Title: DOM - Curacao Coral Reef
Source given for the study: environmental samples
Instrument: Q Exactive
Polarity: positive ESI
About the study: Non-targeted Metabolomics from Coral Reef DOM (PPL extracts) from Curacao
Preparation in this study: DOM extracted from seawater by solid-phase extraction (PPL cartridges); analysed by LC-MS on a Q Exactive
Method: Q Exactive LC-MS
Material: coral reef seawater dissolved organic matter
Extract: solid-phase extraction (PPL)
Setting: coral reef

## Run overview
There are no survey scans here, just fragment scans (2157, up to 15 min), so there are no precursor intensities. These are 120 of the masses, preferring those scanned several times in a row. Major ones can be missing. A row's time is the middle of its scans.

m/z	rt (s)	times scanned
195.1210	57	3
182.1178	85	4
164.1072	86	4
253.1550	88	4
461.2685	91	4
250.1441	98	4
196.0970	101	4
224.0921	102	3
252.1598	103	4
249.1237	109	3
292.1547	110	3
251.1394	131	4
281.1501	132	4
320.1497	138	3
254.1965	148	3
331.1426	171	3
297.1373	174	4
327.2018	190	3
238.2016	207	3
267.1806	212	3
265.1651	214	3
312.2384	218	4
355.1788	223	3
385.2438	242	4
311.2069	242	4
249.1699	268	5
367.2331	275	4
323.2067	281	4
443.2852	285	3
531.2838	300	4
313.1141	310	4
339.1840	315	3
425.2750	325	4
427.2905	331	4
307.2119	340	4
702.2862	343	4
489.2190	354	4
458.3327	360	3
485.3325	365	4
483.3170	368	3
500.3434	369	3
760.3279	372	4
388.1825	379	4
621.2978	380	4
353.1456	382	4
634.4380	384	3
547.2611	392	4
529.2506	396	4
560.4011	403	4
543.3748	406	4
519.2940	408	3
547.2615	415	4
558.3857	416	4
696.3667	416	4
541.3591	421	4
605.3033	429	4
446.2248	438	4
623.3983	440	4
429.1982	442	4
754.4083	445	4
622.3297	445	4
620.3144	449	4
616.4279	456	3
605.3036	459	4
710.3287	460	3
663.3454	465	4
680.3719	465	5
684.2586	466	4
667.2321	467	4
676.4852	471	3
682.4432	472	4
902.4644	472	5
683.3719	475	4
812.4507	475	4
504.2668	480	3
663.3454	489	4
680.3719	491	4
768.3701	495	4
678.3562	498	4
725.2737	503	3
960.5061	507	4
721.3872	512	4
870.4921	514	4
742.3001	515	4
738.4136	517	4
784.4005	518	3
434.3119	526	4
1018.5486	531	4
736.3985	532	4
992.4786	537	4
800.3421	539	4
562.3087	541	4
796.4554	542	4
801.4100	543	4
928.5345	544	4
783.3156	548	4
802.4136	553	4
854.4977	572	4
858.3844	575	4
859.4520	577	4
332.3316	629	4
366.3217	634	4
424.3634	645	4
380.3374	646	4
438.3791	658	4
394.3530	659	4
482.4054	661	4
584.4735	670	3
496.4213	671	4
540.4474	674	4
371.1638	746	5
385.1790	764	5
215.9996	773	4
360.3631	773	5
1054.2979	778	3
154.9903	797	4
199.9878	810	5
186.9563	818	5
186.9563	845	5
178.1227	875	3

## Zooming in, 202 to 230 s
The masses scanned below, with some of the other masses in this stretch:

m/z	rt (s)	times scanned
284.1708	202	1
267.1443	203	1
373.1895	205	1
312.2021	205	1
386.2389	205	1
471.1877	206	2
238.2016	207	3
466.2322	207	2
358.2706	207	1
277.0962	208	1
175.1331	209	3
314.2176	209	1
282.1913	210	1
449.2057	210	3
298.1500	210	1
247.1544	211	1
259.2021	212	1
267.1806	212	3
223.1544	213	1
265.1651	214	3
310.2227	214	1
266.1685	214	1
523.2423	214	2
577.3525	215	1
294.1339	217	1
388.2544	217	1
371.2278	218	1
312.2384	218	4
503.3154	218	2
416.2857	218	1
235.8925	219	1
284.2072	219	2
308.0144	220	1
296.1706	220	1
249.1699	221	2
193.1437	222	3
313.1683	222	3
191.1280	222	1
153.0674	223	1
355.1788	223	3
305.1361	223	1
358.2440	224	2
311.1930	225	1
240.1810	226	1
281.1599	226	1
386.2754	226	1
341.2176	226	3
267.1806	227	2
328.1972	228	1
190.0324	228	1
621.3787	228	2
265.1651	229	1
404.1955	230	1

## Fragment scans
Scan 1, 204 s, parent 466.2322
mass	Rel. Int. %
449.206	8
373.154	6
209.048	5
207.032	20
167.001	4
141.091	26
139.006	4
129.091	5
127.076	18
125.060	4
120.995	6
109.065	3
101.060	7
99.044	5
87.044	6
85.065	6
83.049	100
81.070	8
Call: Best ion formula, uncertain: C17H40NO11S+. Confidence 0.68.
Assigned peaks:
  m/z 449.206 C17H37O11S+ loss of NH3
  m/z 373.154 C14H29O9S+
  m/z 209.048 C7H13O5S+
  m/z 207.032 C7H11O5S+
  m/z 141.091 C8H13O2+
  m/z 129.091 C7H13O2+
  m/z 127.076 C7H11O2+
  m/z 120.995 C3H5O3S+
  m/z 101.060 C5H9O2+
  m/z 99.044 C5H7O2+
  m/z 87.044 C4H7O2+
  m/z 85.065 C5H9O+
  m/z 83.049 C5H7O+
  m/z 81.070 C6H9+

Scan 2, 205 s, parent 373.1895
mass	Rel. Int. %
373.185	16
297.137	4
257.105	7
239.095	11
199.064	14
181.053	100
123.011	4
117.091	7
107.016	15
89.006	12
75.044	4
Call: Candidate ion formulas, none certain: C15H33O8S+, score 0.57. Top candidate: [M+H]+ of C15H32O8S. If C15H33O8S+: assigned product ions: 257.105 C9H21O6S+, 239.095 C9H19O5S+, 199.064 C6H15O5S+, 181.053 C6H13O4S+, 123.011 C3H7O3S+, 117.091 C6H13O2+, 107.016 C3H7O2S+, 89.006 C3H5OS+, 75.044 C3H7O2+. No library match.

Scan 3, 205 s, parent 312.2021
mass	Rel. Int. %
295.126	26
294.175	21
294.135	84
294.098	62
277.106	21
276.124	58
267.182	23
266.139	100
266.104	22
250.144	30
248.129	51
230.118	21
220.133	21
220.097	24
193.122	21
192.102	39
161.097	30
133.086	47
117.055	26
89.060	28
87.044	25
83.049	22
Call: The ion is C13H30NO7+. This scan alone may not settle the call.

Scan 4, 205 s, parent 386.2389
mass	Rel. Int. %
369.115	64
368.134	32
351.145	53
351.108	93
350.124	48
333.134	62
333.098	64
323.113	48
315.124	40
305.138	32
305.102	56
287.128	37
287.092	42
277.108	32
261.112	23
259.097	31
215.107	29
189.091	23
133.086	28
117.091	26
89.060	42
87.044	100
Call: C16H36NO9+; most likely C16H32O9 as [M+NH4]+. No structure assigned. Some main peaks are unassigned, so the spectrum may be mixed.

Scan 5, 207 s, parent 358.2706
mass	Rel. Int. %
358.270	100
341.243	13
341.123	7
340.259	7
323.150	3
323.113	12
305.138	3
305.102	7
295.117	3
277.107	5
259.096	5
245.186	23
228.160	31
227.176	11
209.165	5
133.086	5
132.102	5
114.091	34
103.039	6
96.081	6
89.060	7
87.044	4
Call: [M+H]+ of C18H35N3O4; best candidate, uncertain: 6-[6-(6-aminohexanoylamino)hexanoylamino]hexanoic acid, NCCCCCC(=O)NCCCCCC(=O)NCCCCCC(=O)O. Confidence 0.67.
Candidates for C18H35N3O4 [M+H]+, with the chance of each:
  0.67 6-[6-(6-aminohexanoylamino)hexanoylamino]hexanoic acid, NCCCCCC(=O)NCCCCCC(=O)NCCCCCC(=O)O
  0.33 none of these
Assigned peaks:
  m/z 358.270 C18H36N3O4+ precursor
  m/z 341.243 C18H33N2O4+ loss of NH3
  m/z 340.259 C18H34N3O3+ loss of H2O
  m/z 245.186 C12H25N2O3+
  m/z 228.160 C12H22NO3+
  m/z 227.176 C12H23N2O2+
  m/z 209.165 C12H21N2O+
  m/z 132.102 C6H14NO2+
  m/z 114.091 C6H12NO+
  m/z 103.039 C4H7O3+
  m/z 96.081 C6H10N+
  m/z 87.044 C4H7O2+

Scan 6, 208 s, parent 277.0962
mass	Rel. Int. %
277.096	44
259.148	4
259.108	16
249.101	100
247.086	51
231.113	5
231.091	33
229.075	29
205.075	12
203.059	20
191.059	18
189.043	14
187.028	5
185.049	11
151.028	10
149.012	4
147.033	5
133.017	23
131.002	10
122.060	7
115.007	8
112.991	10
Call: Likely calcium adduct ion: CaC10H21O6+. Confidence 0.95.

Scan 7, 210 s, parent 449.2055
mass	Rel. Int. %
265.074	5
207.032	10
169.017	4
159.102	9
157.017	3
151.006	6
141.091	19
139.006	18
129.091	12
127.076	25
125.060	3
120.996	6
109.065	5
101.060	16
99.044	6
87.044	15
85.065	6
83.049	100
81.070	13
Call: Best ion formula, uncertain: C17H37O11S+. Confidence 0.68.
Candidates for C17H36O11S [M+H]+, with the chance of each:
  0.10 CC(O)COCC(COCC(C)O)(COCC(C)O)COCC(O)CS(=O)(=O)O (in silico)
  0.90 none of these
Assigned peaks:
  m/z 207.032 C7H11O5S+
  m/z 169.017 C4H9O5S+
  m/z 159.102 C8H15O3+
  m/z 151.006 C4H7O4S+
  m/z 141.091 C8H13O2+
  m/z 139.006 C3H7O4S+
  m/z 129.091 C7H13O2+
  m/z 127.076 C7H11O2+
  m/z 120.996 C3H5O3S+
  m/z 109.065 C7H9O+
  m/z 101.060 C5H9O2+
  m/z 99.044 C5H7O2+
  m/z 87.044 C4H7O2+
  m/z 85.065 C5H9O+
  m/z 83.049 C5H7O+
  m/z 81.070 C6H9+

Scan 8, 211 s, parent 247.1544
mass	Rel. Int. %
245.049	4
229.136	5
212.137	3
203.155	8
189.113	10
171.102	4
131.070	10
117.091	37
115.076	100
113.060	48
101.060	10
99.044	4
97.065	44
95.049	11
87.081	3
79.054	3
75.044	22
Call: Candidate ion formulas, none certain: C12H23O5+, score 0.86. Top candidate: [M+H]+ of C12H22O5. If C12H23O5+: assigned product ions: 189.113 C9H17O4+, 131.070 C6H11O3+, 117.091 C6H13O2+, 115.076 C6H11O2+, 113.060 C6H9O2+, 101.060 C5H9O2+, 99.044 C5H7O2+, 97.065 C6H9O+, 95.049 C6H7O+, 75.044 C3H7O2+. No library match.

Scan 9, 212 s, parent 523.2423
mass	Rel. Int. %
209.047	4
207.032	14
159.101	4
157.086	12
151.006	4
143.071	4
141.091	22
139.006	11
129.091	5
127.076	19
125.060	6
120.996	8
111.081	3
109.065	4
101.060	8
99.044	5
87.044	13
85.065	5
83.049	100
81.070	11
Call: Small ions: 157.086 C8H13O3+, 141.091 C8H13O2+, 129.091 C7H13O2+, 127.076 C7H11O2+, 125.060 C7H9O2+, 101.060 C5H9O2+, 99.044 C5H7O2+, 87.044 C4H7O2+, 85.065 C5H9O+, 83.049 C5H7O+, 81.070 C6H9+. No confident formula. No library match.

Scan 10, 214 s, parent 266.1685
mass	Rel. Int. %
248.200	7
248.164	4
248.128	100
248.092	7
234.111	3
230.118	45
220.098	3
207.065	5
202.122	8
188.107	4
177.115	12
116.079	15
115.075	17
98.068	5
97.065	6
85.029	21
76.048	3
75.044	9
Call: The ion is C12H25O6+. What was isolated is the M+1 isotope of that ion.

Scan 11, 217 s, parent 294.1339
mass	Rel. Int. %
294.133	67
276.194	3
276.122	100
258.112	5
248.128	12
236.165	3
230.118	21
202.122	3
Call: C15H20NO5+; most likely C15H19NO5 as [M+H]+. No structure assigned.

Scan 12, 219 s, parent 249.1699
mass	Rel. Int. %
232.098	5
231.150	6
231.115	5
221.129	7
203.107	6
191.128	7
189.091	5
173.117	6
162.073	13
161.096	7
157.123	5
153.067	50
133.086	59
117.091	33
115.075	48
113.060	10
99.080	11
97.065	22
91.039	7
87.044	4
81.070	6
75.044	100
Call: Small ions: 173.117 C9H17O3+, 133.086 C6H13O3+, 117.091 C6H13O2+, 115.075 C6H11O2+, 99.080 C6H11O+, 91.039 C3H7O3+, 75.044 C3H7O2+. Often a marker: 133.086 (polyethylene glycol unit); isomers are possible. No confident formula. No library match.

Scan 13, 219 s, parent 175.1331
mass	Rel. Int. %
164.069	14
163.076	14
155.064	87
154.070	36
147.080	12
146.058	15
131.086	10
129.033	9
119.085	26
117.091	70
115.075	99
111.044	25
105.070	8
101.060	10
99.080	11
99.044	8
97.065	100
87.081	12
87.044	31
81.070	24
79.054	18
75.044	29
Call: C9H19O3+; most likely C9H18O3 as [M+H]+. No structure assigned. Confidence 0.87.
Assigned peaks:
  m/z 117.091 C6H13O2+ loss of C3H6O
  m/z 115.075 C6H11O2+ loss of C3H8O
  m/z 105.070 C8H9+
  m/z 101.060 C5H9O2+ loss of C4H10O
  m/z 99.080 C6H11O+ loss of C3H8O2
  m/z 97.065 C6H9O+
  m/z 87.081 C5H11O+ loss of C4H8O2
  m/z 87.044 C4H7O2+ loss of C5H12O
  m/z 81.070 C6H9+
  m/z 79.054 C6H7+
  m/z 75.044 C3H7O2+

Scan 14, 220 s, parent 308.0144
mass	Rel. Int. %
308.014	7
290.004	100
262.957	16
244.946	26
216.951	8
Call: Mass differences fit H2O to 290.004, C2H7N to 262.957. Candidate ion formulas, none certain: C7H12NNaO9P+, score 0.64; C14H11ClNO3S+, score 0.17; C8H12ClNNaO8+, score 0.12. Top candidate: [M+Na]+ of C7H12NO9P. If C7H12NNaO9P+: peaks explained: 290.004 C7H10NNaO8P+, 262.957 C5H5NaO9P+, 216.951 C4H3NaO7P+. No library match.

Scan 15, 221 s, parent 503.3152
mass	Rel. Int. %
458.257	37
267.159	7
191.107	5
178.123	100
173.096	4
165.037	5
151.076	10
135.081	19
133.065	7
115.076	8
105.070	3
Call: Mass differences fit C2H7N to 458.257. Small ions: 151.076 C9H11O2+, 135.081 C9H11O+, 115.076 C6H11O2+. Candidate ion formulas, none certain: C25H47N2O6S+, score 0.16. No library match.

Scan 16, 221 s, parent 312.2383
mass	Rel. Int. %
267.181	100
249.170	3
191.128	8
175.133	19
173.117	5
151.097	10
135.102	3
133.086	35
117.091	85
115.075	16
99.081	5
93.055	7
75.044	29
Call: C14H34NO6+; most likely C14H30O6 as [M+NH4]+. No structure assigned. Confidence 0.95.
Assigned peaks:
  m/z 267.181 C12H27O6+ loss of C2H7N
  m/z 151.097 C6H15O4+
  m/z 133.086 C6H13O3+
  m/z 117.091 C6H13O2+
  m/z 115.075 C6H11O2+
  m/z 99.081 C6H11O+
  m/z 93.055 C3H9O3+
  m/z 75.044 C3H7O2+

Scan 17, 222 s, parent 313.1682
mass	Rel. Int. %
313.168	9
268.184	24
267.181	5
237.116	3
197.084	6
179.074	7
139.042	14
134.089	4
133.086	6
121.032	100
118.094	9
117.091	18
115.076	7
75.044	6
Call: Small ions: 133.086 C6H13O3+, 117.091 C6H13O2+, 115.076 C6H11O2+, 75.044 C3H7O2+. No confident formula. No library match.

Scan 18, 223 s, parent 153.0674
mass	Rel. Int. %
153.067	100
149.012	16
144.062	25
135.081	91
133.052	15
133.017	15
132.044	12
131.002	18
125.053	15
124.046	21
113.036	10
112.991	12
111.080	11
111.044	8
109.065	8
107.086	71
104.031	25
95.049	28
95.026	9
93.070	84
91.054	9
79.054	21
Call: Small ions: 111.044 C6H7O2+, 109.065 C7H9O+, 95.049 C6H7O+, 91.054 C7H7+, 79.054 C6H7+. No confident formula. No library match.

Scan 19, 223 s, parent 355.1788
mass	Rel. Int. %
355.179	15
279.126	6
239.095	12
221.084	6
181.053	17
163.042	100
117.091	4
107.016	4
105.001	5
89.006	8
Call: Candidate ion formulas, none certain: C17H28N2O4P+, score 0.59; C15H31O7S+, score 0.40. Top candidate: [M+H]+ of C17H27N2O4P. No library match.

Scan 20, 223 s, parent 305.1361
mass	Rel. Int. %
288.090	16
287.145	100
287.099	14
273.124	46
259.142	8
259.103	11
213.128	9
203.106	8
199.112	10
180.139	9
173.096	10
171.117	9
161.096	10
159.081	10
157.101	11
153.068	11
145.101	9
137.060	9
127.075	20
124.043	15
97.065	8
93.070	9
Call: Small ions: 145.101 C11H13+, 137.060 C8H9O2+, 127.075 C7H11O2+, 97.065 C6H9O+, 93.070 C7H9+. No confident formula. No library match.

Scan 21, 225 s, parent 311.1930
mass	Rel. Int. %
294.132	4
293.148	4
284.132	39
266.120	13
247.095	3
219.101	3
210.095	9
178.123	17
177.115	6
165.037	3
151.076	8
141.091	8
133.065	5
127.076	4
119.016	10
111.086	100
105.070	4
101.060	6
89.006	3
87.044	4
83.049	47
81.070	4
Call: Small ions: 141.091 C8H13O2+, 101.060 C5H9O2+, 83.049 C5H7O+. No confident formula. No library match.

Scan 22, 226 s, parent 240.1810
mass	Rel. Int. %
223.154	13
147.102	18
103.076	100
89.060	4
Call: C10H22O5, seen as [M+NH4]+; assigned to Tetraglyme, COCCOCCOCCOCCOC. Confidence 0.97. Likely class: Organooxygen compounds.
Candidates for C10H22O5 [M+NH4]+, with the chance of each:
  0.97 Tetraglyme, COCCOCCOCCOCCOC
  0.03 none of these
Assigned peaks:
  m/z 223.154 C10H23O5+ loss of NH3
  m/z 147.102 C7H15O3+ from *CCOCCOCCOC
  m/z 103.076 C5H11O2+ from *CCOCCOC

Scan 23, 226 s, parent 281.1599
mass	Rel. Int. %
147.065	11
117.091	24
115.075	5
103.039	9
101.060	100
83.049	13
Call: Best ion formula, uncertain: C12H25O7+. Confidence 0.65.
Candidates for C12H24O7 [M+H]+, with the chance of each:
  0.04 CC(O)COC(C)COC(C)COC(CO)C(=O)O (in silico)
  0.04 CC(O)COC(C)COC(C)COCC(O)C(=O)O (in silico)
  0.04 2-hydroxypropyl 2,3-bis(2-hydroxypropoxy)propanoate, CC(O)COCC(OCC(C)O)C(=O)OCC(C)O
  0.88 none of these
Assigned peaks:
  m/z 147.065 C6H11O4+
  m/z 117.091 C6H13O2+
  m/z 115.075 C6H11O2+
  m/z 103.039 C4H7O3+
  m/z 101.060 C5H9O2+
  m/z 83.049 C5H7O+

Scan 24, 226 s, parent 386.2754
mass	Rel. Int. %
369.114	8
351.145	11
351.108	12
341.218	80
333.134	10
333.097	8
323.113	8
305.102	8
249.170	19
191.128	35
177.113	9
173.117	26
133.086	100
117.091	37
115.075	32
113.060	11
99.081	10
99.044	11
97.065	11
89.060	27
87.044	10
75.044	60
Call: C17H40NO8+; most likely C17H36O8 as [M+NH4]+. No structure assigned. Confidence 0.94.
Assigned peaks:
  m/z 341.218 C15H33O8+ loss of C2H7N
  m/z 191.128 C9H19O4+
  m/z 177.113 C8H17O4+
  m/z 173.117 C9H17O3+
  m/z 133.086 C6H13O3+
  m/z 117.091 C6H13O2+
  m/z 115.075 C6H11O2+
  m/z 113.060 C6H9O2+
  m/z 99.081 C6H11O+
  m/z 99.044 C5H7O2+
  m/z 97.065 C6H9O+
  m/z 89.060 C4H9O2+
  m/z 87.044 C4H7O2+
  m/z 75.044 C3H7O2+

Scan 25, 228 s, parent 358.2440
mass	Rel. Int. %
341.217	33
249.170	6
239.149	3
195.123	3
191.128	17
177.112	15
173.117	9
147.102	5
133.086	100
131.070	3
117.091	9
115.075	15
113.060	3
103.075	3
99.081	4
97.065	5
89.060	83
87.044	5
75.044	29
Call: C15H36NO8+; most likely C15H32O8 as [M+NH4]+. No structure assigned. Confidence 0.96. Likely class: Organooxygen compounds.
Assigned peaks:
  m/z 341.217 C15H33O8+ loss of NH3
  m/z 249.170 C12H25O5+
  m/z 191.128 C9H19O4+
  m/z 177.112 C8H17O4+
  m/z 173.117 C9H17O3+
  m/z 147.102 C7H15O3+
  m/z 133.086 C6H13O3+
  m/z 117.091 C6H13O2+
  m/z 115.075 C6H11O2+
  m/z 99.081 C6H11O+
  m/z 97.065 C6H9O+
  m/z 89.060 C4H9O2+
  m/z 87.044 C4H7O2+
  m/z 75.044 C3H7O2+

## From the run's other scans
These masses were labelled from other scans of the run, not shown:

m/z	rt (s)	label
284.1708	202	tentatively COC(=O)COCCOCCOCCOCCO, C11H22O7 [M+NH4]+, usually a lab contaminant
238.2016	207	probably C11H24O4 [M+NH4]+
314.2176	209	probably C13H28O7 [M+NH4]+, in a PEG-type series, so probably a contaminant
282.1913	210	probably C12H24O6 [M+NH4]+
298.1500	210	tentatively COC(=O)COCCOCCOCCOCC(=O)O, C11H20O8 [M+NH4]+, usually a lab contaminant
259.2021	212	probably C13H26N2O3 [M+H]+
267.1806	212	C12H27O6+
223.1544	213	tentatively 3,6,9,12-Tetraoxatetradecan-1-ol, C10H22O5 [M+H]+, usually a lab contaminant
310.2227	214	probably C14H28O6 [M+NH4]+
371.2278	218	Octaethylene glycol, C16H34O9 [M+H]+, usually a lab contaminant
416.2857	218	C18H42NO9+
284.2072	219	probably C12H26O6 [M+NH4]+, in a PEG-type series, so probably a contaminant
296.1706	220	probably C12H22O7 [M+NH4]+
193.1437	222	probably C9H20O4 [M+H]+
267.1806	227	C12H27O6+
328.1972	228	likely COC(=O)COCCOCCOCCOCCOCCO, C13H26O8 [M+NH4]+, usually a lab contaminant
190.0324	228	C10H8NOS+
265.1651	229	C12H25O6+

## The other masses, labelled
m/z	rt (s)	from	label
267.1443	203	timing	probably [M+H]+ of the molecule that gives 284.1708 (tentatively COC(=O)COCCOCCOCCOCCO), usually a lab contaminant
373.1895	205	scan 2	no label
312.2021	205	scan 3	probably C13H30NO7+
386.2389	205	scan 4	probably C16H32O9 [M+NH4]+ (the spectrum may be mixed)
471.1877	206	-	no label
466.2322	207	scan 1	tentatively C17H40NO11S+
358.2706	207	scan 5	tentatively 6-[6-(6-aminohexanoylamino)hexanoylamino]hexanoic acid, C18H35N3O4 [M+H]+, usually a lab contaminant
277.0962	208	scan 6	probably a calcium adduct ion
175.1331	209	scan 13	probably C9H18O3 [M+H]+
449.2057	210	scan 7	tentatively C17H37O11S+
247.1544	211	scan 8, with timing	probably [M+H-H2O]+ of the molecule that gives 282.1913 (C12H24O6)
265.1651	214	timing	probably [M+H]+ of the molecule that gives 282.1913 (C12H24O6)
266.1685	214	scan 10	perhaps an isotope peak of C12H25O6+
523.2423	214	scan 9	no label
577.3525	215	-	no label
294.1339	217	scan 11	probably C15H19NO5 [M+H]+
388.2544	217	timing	probably [M+NH4]+ of the molecule that gives 371.2278 (Octaethylene glycol), usually a lab contaminant
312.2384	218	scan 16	probably C14H30O6 [M+NH4]+
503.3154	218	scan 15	no label
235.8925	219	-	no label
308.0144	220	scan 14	no label
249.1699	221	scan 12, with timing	probably [M+H-H2O]+ of the molecule that gives 284.2072 (C12H26O6), in a PEG-type series, so probably a contaminant
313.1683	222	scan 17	no label
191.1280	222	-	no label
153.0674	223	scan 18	no label
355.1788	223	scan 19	no label
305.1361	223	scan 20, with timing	probably [M+K]+ of the molecule that gives 284.2072 (C12H26O6), in a PEG-type series, so probably a contaminant
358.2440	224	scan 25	probably C15H32O8 [M+NH4]+, in a PEG-type series, so probably a contaminant
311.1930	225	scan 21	no label
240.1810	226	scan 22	Tetraglyme, C10H22O5 [M+NH4]+, usually a lab contaminant
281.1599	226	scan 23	tentatively C12H25O7+
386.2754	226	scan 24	probably C17H36O8 [M+NH4]+
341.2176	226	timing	probably [M+H]+ of the molecule that gives 358.2440 (C15H32O8), in a PEG-type series, so probably a contaminant
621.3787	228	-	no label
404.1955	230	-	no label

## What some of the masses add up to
- At 202 s, 2 masses probably come from one molecule, tentatively COC(=O)COCCOCCOCCOCCO (C11H22O7), usually a lab contaminant: 284.1708 [M+NH4]+ and 267.1443 [M+H]+.
- At 210 s, 3 masses probably come from one molecule, C12H24O6: 282.1913 [M+NH4]+, 265.1651 [M+H]+ and 247.1544 [M+H-H2O]+.
- At 218 s, 2 masses probably come from one molecule, Octaethylene glycol (C16H34O9), usually a lab contaminant: 371.2278 [M+H]+ and 388.2544 [M+NH4]+.
- At 219 s, 3 masses probably come from one molecule, C12H26O6, in a PEG-type series, so probably a contaminant: 284.2072 [M+NH4]+, 305.1361 [M+K]+ and 249.1699 [M+H-H2O]+.
- At 224 s, 2 masses probably come from one molecule, C15H32O8, in a PEG-type series, so probably a contaminant: 358.2440 [M+NH4]+ and 341.2176 [M+H]+.